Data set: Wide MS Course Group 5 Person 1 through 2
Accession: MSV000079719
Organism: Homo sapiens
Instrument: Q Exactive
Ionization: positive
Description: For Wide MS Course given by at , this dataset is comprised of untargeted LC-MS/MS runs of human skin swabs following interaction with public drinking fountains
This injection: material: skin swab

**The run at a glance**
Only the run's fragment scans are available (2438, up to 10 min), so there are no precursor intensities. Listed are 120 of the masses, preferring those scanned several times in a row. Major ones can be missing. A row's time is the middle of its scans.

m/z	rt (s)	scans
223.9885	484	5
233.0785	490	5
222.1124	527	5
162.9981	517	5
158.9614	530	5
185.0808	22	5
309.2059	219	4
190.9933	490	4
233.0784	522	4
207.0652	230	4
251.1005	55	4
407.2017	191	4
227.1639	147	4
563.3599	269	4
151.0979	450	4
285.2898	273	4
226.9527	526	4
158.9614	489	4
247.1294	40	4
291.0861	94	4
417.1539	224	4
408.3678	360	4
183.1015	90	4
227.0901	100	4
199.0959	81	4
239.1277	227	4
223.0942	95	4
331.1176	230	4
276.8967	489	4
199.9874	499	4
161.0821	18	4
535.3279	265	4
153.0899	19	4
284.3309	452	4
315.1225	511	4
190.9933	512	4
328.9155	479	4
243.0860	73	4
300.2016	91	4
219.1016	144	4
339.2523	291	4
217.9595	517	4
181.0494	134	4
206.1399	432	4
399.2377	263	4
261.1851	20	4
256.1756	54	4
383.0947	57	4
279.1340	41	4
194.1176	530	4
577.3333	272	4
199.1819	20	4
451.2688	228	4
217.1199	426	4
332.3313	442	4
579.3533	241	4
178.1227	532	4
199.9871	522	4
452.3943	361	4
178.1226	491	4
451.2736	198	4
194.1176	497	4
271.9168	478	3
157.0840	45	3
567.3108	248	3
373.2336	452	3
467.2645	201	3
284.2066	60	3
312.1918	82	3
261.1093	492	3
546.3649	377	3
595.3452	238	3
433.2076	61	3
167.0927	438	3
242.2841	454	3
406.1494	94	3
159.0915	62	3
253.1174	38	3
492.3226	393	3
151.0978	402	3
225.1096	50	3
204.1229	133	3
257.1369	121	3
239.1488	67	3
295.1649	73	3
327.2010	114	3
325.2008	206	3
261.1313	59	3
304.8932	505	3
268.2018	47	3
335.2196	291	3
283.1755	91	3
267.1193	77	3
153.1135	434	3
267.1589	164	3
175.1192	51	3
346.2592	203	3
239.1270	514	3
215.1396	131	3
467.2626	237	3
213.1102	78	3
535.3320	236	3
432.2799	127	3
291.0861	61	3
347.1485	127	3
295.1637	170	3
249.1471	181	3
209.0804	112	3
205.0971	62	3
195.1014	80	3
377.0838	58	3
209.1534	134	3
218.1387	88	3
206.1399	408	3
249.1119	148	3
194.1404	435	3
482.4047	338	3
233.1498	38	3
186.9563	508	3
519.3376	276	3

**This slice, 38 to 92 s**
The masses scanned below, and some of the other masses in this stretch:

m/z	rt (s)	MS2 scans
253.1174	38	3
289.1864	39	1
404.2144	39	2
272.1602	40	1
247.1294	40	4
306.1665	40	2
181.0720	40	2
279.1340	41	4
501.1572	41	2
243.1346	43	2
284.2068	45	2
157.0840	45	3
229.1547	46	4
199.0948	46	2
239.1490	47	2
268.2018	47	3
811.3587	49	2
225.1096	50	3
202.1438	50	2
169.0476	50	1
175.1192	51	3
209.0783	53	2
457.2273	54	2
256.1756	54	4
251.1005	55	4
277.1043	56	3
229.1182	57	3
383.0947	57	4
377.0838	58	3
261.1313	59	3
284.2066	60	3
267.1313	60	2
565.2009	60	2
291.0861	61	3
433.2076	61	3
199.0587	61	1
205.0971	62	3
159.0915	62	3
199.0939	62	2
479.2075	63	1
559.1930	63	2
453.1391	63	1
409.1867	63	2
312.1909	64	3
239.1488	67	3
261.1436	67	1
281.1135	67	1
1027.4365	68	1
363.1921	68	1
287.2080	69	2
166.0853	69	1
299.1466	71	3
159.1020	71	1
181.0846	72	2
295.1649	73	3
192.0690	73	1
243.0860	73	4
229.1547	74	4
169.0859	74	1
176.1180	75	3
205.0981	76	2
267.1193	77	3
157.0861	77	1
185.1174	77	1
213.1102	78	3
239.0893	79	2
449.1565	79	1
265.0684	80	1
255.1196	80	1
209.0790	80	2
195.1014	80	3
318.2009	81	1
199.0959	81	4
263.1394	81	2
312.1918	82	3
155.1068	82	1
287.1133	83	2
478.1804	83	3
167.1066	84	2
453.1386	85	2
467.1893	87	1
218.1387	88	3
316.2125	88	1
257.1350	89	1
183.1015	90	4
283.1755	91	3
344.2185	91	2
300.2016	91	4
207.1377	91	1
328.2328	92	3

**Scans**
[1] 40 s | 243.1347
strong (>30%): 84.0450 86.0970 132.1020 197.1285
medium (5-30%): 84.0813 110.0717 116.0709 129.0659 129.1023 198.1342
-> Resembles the [M+H]+ spectrum of Pyroglutamylvaline (CC(C)C(NC(=O)C1CCC(=O)N1)C(=O)O, m/z 229.1183); the precursor differs by +CH2. (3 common, 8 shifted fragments) Formula C11H18N2O4, [M+H]+. Treat the relationship as a lead only.

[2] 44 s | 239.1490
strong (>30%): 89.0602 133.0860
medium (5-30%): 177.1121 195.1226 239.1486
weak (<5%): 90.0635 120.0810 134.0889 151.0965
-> Composition C10H23O6+; not identified further. Likely class: Organooxygen compounds. May be an in-source fragment.

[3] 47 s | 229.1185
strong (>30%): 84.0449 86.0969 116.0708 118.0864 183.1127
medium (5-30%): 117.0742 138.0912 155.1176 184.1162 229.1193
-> Formula C10H16N2O4, ion [M+H]+. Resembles Pyroglutamylvaline (CC(C)C(NC(=O)C1CCC(=O)N1)C(=O)O) but not peak for peak; possibly an isomer. Class: Carboxylic acids and derivatives.

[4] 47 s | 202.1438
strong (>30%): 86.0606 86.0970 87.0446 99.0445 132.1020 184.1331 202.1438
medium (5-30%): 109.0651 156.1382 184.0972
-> Ion C10H20NO3+, likely [M+H]+ of C10H19NO3; structure open.

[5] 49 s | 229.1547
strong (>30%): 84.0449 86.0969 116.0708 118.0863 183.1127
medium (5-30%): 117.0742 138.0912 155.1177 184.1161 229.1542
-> Ion C11H21N2O3+, likely [M+H]+ of C11H20N2O3; structure open. Likely class: Carboxylic acids and derivatives.
Candidates for C11H20N2O3 [M+H]+, with the chance of each:
0.07 Leucylproline, CC(C)CC(N)C(=O)N1CCCC1C(=O)O
0.04 H-Ile-Pro-OH, CCC(C)C(N)C(=O)N1CCCC1C(=O)O
0.89 not listed

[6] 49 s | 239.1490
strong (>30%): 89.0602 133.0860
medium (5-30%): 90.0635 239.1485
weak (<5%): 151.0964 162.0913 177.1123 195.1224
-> Composition C10H23O6+; not identified further. Likely class: Organooxygen compounds. May be an in-source fragment.

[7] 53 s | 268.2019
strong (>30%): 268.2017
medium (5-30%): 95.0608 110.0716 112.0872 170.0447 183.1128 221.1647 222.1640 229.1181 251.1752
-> Ion C14H26N3O2+, likely [M+H]+ of C14H25N3O2; structure open.
Candidates for C14H25N3O2 [M+H]+, with the chance of each:
0.32 CCCCCC(CC)NC(Cc1cnc[nH]1)C(=O)O
0.04 octan-2-yl 2-amino-3-(1H-imidazol-5-yl)propanoate, CCCCCCC(C)OC(=O)C(N)Cc1cnc[nH]1
0.64 not listed

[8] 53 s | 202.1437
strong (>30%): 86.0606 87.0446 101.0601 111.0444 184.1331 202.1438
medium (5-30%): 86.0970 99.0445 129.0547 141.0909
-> Ion C10H20NO3+, likely [M+H]+ of C10H19NO3; structure open.

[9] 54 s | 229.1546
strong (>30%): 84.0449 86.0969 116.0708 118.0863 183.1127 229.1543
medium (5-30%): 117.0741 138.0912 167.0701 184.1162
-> Ion C11H21N2O3+, likely [M+H]+ of C11H20N2O3; structure open. Likely class: Carboxylic acids and derivatives.
Candidates for C11H20N2O3 [M+H]+, with the chance of each:
0.07 Leucylproline, CC(C)CC(N)C(=O)N1CCCC1C(=O)O
0.04 H-Ile-Pro-OH, CCC(C)C(N)C(=O)N1CCCC1C(=O)O
0.89 not listed

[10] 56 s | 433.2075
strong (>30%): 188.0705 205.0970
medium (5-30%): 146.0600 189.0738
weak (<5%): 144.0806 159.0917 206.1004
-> Ion C21H29N4O6+, likely [M+H]+ of C21H28N4O6; structure open.

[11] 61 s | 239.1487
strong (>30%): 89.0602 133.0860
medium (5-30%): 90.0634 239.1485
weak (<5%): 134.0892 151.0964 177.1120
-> Composition C10H23O6+; not identified further. Likely class: Organooxygen compounds. May be an in-source fragment.

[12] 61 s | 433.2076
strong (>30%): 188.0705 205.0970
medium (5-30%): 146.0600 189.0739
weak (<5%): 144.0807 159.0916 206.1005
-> Ion C21H29N4O6+, likely [M+H]+ of C21H28N4O6; structure open.

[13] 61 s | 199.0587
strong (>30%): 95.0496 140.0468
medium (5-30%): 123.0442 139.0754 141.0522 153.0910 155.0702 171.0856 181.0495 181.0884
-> Formula C9H10O5, ion [M+H]+. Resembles Syringic acid (O(C)c1cc(C(=O)O)cc(OC)c1O) but not peak for peak; possibly an isomer. Compound class: Benzenoids > Benzene and substituted derivatives.

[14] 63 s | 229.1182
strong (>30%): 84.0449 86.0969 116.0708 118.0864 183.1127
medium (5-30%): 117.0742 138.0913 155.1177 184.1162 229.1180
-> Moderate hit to Pyroglutamylvaline, CC(C)C(NC(=O)C1CCC(=O)N1)C(=O)O; C10H16N2O4 as [M+H]+. The formula is firmer than the structure. (Organic acids and derivatives / Carboxylic acids and derivatives)

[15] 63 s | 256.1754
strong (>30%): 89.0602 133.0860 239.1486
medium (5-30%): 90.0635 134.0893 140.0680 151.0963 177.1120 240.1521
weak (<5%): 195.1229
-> C10H22O6, seen as [M+NH4]+; assigned to pentaethylene glycol, OCCOCCOCCOCCOCCO. Likely class: Organooxygen compounds.
Candidates for C10H22O6 [M+NH4]+, with the chance of each:
0.90 pentaethylene glycol, OCCOCCOCCOCCOCCO
0.10 not listed

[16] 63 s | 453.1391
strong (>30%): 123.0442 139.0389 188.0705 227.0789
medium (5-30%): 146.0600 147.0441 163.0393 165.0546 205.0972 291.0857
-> Ion C21H25O11+, likely [M+H]+ of C21H24O11; structure open. Likely class: Flavonoids.
Candidates for C21H24O11 [M+H]+, with the chance of each:
0.50 Catechin 7-O-glucopyranoside, OCC1OC(Oc2cc(O)c3c(c2)OC(c2ccc(O)c(O)c2)C(O)C3)C(O)C(O)C1O
0.17 Catechin-5-O-glucoside, OCC1OC(Oc2cc(O)cc3c2CC(O)C(c2ccc(O)c(O)c2)O3)C(O)C(O)C1O
0.07 Catechin 4'-O-glucopyranoside, OCC1OC(Oc2ccc(C3Oc4cc(O)cc(O)c4CC3O)cc2O)C(O)C(O)C1O
0.05 Catechin 3'-glucoside, OCC1OC(Oc2cc(C3Oc4cc(O)cc(O)c4CC3O)ccc2O)C(O)C(O)C1O
0.21 not listed

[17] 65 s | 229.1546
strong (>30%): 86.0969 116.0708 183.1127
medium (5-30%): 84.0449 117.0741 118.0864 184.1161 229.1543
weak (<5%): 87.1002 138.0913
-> Ion C11H21N2O3+, likely [M+H]+ of C11H20N2O3; structure open. Likely class: Carboxylic acids and derivatives.
Candidates for C11H20N2O3 [M+H]+, with the chance of each:
0.07 Leucylproline, CC(C)CC(N)C(=O)N1CCCC1C(=O)O
0.04 H-Ile-Pro-OH, CCC(C)C(N)C(=O)N1CCCC1C(=O)O
0.89 not listed

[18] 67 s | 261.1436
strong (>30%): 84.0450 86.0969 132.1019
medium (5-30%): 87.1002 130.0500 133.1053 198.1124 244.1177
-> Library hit: gamma-Glutamylleucine; C11H20N2O5; [M+H]+; CC(C)CC(N=C(O)CCC(N)C(=O)O)C(=O)O. Isomers are not excluded. (Organic acids and derivatives / Carboxylic acids and derivatives)

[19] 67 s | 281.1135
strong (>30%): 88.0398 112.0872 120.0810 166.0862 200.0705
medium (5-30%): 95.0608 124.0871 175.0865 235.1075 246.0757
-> [M+H]+ of C13H16N2O5: Asp-Phe, NC(CC(=O)O)C(=O)NC(Cc1ccccc1)C(=O)O, or an isomer much like it. Likely class: Carboxylic acids and derivatives.

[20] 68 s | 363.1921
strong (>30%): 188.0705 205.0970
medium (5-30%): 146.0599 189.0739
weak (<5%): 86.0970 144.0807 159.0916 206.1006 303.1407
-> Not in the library, but it fragments like Trp-C7:0 (CCCCCCC(=O)NC(Cc1c[nH]c2ccccc12)C(=O)O) offset by +46.0055 = +CH2O2. 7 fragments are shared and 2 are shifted. Formula C19H26N2O5, [M+H]+. The formula is firmer than the structure.

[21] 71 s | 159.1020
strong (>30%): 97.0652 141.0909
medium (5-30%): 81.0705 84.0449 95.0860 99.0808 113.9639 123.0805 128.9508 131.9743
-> Ion C8H15O3+, likely [M+H]+ of C8H14O3; structure open.

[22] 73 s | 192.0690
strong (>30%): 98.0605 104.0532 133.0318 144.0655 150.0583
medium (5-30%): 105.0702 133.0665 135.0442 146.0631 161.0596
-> C7H13NO3S, [M+H]+: N-acetyl-dl-methionine or an isomer (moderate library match). N(C(C)=O)C(CCSC)C(=O)O Ambiguous: CCCC(=O)NC(CS)C(=O)O fits too. Belongs to Organic acids and derivatives / Carboxylic acids and derivatives.

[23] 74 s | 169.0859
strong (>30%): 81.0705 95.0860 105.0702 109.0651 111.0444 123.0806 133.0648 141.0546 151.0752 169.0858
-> Composition C9H13O3+; not identified further.

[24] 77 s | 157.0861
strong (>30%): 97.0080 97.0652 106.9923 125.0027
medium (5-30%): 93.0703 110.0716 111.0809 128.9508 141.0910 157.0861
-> Losses from the precursor: CH2O2 to 111.0809, C2H4O2 to 97.0652, CH2O2 + H2O to 93.0703. Ion C8H13O3+, likely [M+H]+ of C8H12O3; structure open. Much of the strong signal is not assigned to this ion.

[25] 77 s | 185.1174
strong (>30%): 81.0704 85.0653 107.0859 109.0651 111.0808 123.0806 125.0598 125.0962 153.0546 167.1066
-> The ion is best explained as C10H17O3+.

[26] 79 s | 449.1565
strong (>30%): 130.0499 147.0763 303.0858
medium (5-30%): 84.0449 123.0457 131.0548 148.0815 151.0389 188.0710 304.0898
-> Ion C21H25N2O9+, likely [M+H]+ of C21H24N2O9; structure open.
Candidates for C21H24N2O9 [M+H]+, with the chance of each:
0.15 NC(=O)CCC(NCc1c(O)cc(O)c2c1OC(c1ccc(O)c(O)c1)C(O)C2)C(=O)O (in silico)
0.85 not listed

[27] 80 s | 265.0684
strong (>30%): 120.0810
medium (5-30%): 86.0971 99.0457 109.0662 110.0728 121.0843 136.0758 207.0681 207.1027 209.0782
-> By mass alone: 86.0971 C5H12N+.

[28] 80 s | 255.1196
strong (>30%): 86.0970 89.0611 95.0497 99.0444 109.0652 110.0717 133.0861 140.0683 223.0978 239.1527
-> By mass alone: 133.0861 C6H13O3+, 99.0444 C5H7O2+.

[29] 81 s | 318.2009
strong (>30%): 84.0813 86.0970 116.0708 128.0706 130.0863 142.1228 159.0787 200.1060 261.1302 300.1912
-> Losses from the precursor: H2O to 300.1912. By mass alone: 116.0708 C5H10NO2+, 86.0970 C5H12N+, 84.0813 C5H10N+. Tentative formulas, best first: C14H28N3O5+ 0.74. If right, neutral C14H27N3O5, [M+H]+.

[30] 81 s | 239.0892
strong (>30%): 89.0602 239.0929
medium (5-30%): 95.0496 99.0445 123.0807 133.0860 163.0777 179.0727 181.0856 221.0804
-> By mass alone: 123.0807 C8H11O+, 99.0445 C5H7O2+, 95.0496 C6H7O+, 89.0602 C4H9O2+.

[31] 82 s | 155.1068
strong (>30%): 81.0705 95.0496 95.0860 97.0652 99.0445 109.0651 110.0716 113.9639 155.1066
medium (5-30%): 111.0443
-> Losses from the precursor: C2H6O to 109.0651, C4H8 to 99.0445, C2H4O2 to 95.0860. Ion C9H15O2+, likely [M+H]+ of C9H14O2; structure open.

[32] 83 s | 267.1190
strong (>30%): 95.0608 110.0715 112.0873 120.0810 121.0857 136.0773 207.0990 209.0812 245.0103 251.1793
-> Losses from the precursor: C2H4O2 to 207.0990. By mass alone: 121.0857 C5H13O3+.

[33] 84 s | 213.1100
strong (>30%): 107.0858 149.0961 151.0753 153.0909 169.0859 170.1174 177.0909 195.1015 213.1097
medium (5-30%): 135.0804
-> Ion formula probably C9H18NaO4+. This spectrum alone may not be enough to confirm it.

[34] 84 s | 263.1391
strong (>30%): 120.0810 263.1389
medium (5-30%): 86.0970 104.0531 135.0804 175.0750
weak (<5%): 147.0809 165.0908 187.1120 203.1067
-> Ion formula probably C14H19N2O3+. Likely class: Carboxylic acids and derivatives.

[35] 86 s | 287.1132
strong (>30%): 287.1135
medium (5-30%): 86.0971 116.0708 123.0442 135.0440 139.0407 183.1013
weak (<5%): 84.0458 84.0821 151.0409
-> By mass alone: 123.0442 C7H7O2+, 116.0708 C5H10NO2+, 86.0971 C5H12N+. Tentative formulas, best first: C14H15N4O3+ 0.26.

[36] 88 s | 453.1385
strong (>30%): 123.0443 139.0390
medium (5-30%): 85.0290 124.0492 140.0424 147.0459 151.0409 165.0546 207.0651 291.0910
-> Tentatively Catechin 7-O-glucopyranoside, OCC1OC(Oc2cc(O)c3c(c2)OC(c2ccc(O)c(O)c2)C(O)C3)C(O)C(O)C1O or a related isomer (C21H24O11, [M+H]+). Likely class: Flavonoids.

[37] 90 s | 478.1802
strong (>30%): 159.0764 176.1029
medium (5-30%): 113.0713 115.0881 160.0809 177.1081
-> By mass alone: 159.0764 C6H11N2O3+, 113.0713 C5H9N2O+.

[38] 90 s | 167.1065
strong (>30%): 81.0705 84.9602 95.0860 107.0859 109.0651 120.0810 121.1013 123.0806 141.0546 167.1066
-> Losses from the precursor: CH2O2 to 121.1013, C2H4O2 to 107.0859. By mass alone: 121.1013 C9H13+, 109.0651 C7H9O+, 107.0859 C8H11+, 95.0860 C7H11+, 81.0705 C6H9+.

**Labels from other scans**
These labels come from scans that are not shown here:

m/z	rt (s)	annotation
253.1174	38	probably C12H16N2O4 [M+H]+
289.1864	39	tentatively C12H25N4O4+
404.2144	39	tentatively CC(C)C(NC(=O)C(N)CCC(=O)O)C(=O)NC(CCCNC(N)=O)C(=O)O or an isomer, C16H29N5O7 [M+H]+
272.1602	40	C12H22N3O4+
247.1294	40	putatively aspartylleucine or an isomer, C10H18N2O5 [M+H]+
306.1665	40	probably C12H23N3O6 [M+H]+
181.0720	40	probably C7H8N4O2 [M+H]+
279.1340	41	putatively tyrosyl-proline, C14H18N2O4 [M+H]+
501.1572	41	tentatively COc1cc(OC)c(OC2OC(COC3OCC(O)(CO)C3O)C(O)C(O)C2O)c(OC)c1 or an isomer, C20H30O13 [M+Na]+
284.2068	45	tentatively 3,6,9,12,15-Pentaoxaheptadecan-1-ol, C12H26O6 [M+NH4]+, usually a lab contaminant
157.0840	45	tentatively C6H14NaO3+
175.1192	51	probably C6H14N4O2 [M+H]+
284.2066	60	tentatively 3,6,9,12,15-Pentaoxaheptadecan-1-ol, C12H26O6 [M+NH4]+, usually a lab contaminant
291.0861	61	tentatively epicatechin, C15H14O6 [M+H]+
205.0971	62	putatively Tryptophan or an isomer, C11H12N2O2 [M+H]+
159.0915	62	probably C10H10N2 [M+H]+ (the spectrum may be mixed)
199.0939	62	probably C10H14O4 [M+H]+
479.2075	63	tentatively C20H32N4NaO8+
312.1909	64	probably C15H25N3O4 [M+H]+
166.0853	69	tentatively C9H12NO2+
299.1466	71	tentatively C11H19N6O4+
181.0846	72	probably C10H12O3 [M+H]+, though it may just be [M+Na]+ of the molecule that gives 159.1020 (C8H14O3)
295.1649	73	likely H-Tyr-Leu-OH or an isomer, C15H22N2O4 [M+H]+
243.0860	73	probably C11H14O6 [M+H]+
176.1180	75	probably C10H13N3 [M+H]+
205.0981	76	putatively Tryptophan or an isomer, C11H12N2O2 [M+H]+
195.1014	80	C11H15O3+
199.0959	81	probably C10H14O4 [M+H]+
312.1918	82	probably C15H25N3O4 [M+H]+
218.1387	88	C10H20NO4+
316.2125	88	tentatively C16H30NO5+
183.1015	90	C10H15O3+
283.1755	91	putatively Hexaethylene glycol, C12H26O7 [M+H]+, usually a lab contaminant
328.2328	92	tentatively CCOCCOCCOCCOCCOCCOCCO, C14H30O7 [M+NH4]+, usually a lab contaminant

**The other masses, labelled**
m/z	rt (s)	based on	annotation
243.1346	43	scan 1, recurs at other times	probably C11H18N2O4 [M+H]+ (perhaps background, or a peak's tail)
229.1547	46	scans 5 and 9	probably C11H20N2O3 [M+H]+
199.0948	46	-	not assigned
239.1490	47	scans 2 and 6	C10H23O6+
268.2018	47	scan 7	probably C14H25N3O2 [M+H]+
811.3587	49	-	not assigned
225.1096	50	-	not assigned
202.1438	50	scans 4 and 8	probably C10H19NO3 [M+H]+
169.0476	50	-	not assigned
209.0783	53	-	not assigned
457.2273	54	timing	probably [2M+H]+ of the molecule that gives 229.1182 (tentatively Pyroglutamylvaline or an isomer)
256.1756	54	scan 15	pentaethylene glycol, C10H22O6 [M+NH4]+, usually a lab contaminant
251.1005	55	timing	probably [M+Na]+ of the molecule that gives 229.1182 (tentatively Pyroglutamylvaline or an isomer)
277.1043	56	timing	probably [M+K]+ of the molecule that gives 256.1756 (pentaethylene glycol), usually a lab contaminant
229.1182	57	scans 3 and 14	tentatively Pyroglutamylvaline or an isomer, C10H16N2O4 [M+H]+
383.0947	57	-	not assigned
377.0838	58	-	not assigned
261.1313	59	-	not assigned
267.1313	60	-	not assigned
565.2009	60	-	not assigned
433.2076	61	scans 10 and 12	probably C21H28N4O6 [M+H]+
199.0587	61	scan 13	tentatively Syringic acid or an isomer, C9H10O5 [M+H]+
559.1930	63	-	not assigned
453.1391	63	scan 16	probably C21H24O11 [M+H]+
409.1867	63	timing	probably [2M+H]+ of the molecule that gives 205.0971 (putatively Tryptophan or an isomer)
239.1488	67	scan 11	C10H23O6+
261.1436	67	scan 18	putatively gamma-Glutamylleucine or an isomer, C11H20N2O5 [M+H]+
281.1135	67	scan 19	Asp-Phe or an isomer, C13H16N2O5 [M+H]+
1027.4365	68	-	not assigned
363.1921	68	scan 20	probably C19H26N2O5 [M+H]+
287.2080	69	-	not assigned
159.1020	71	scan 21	probably C8H14O3 [M+H]+
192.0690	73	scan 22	tentatively N-acetyl-dl-methionine or an isomer, C7H13NO3S [M+H]+
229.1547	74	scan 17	probably C11H20N2O3 [M+H]+
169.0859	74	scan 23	C9H13O3+
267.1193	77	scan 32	not assigned
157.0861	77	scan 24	probably C8H12O3 [M+H]+ (the spectrum may be mixed)
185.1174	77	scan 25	C10H17O3+
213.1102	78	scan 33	tentatively C9H18NaO4+
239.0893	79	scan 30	not assigned
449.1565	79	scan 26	probably C21H24N2O9 [M+H]+
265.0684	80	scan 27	not assigned
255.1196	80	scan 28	not assigned
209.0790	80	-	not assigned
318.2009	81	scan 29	not assigned
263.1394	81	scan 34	tentatively C14H19N2O3+
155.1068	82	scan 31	probably C9H14O2 [M+H]+
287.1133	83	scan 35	not assigned
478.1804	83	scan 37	not assigned
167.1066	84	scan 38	not assigned
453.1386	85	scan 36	tentatively Catechin 7-O-glucopyranoside or an isomer, C21H24O11 [M+H]+
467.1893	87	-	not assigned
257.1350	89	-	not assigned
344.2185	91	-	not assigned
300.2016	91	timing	probably [M+NH4]+ of the molecule that gives 283.1755 (putatively Hexaethylene glycol), usually a lab contaminant
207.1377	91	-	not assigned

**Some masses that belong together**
- At 54 s, 2 masses probably come from one molecule, pentaethylene glycol (C10H22O6), usually a lab contaminant: 256.1756 [M+NH4]+ and 277.1043 [M+K]+.
- At 57 s, 3 masses probably come from one molecule, tentatively Pyroglutamylvaline or an isomer (C10H16N2O4): 229.1182 [M+H]+, 251.1005 [M+Na]+ and 457.2273 [2M+H]+.
- At 62 s, 2 masses probably come from one molecule, putatively Tryptophan or an isomer (C11H12N2O2): 205.0971 [M+H]+ and 409.1867 [2M+H]+.
- At 91 s, 2 masses probably come from one molecule, putatively Hexaethylene glycol (C12H26O7), usually a lab contaminant: 283.1755 [M+H]+ and 300.2016 [M+NH4]+.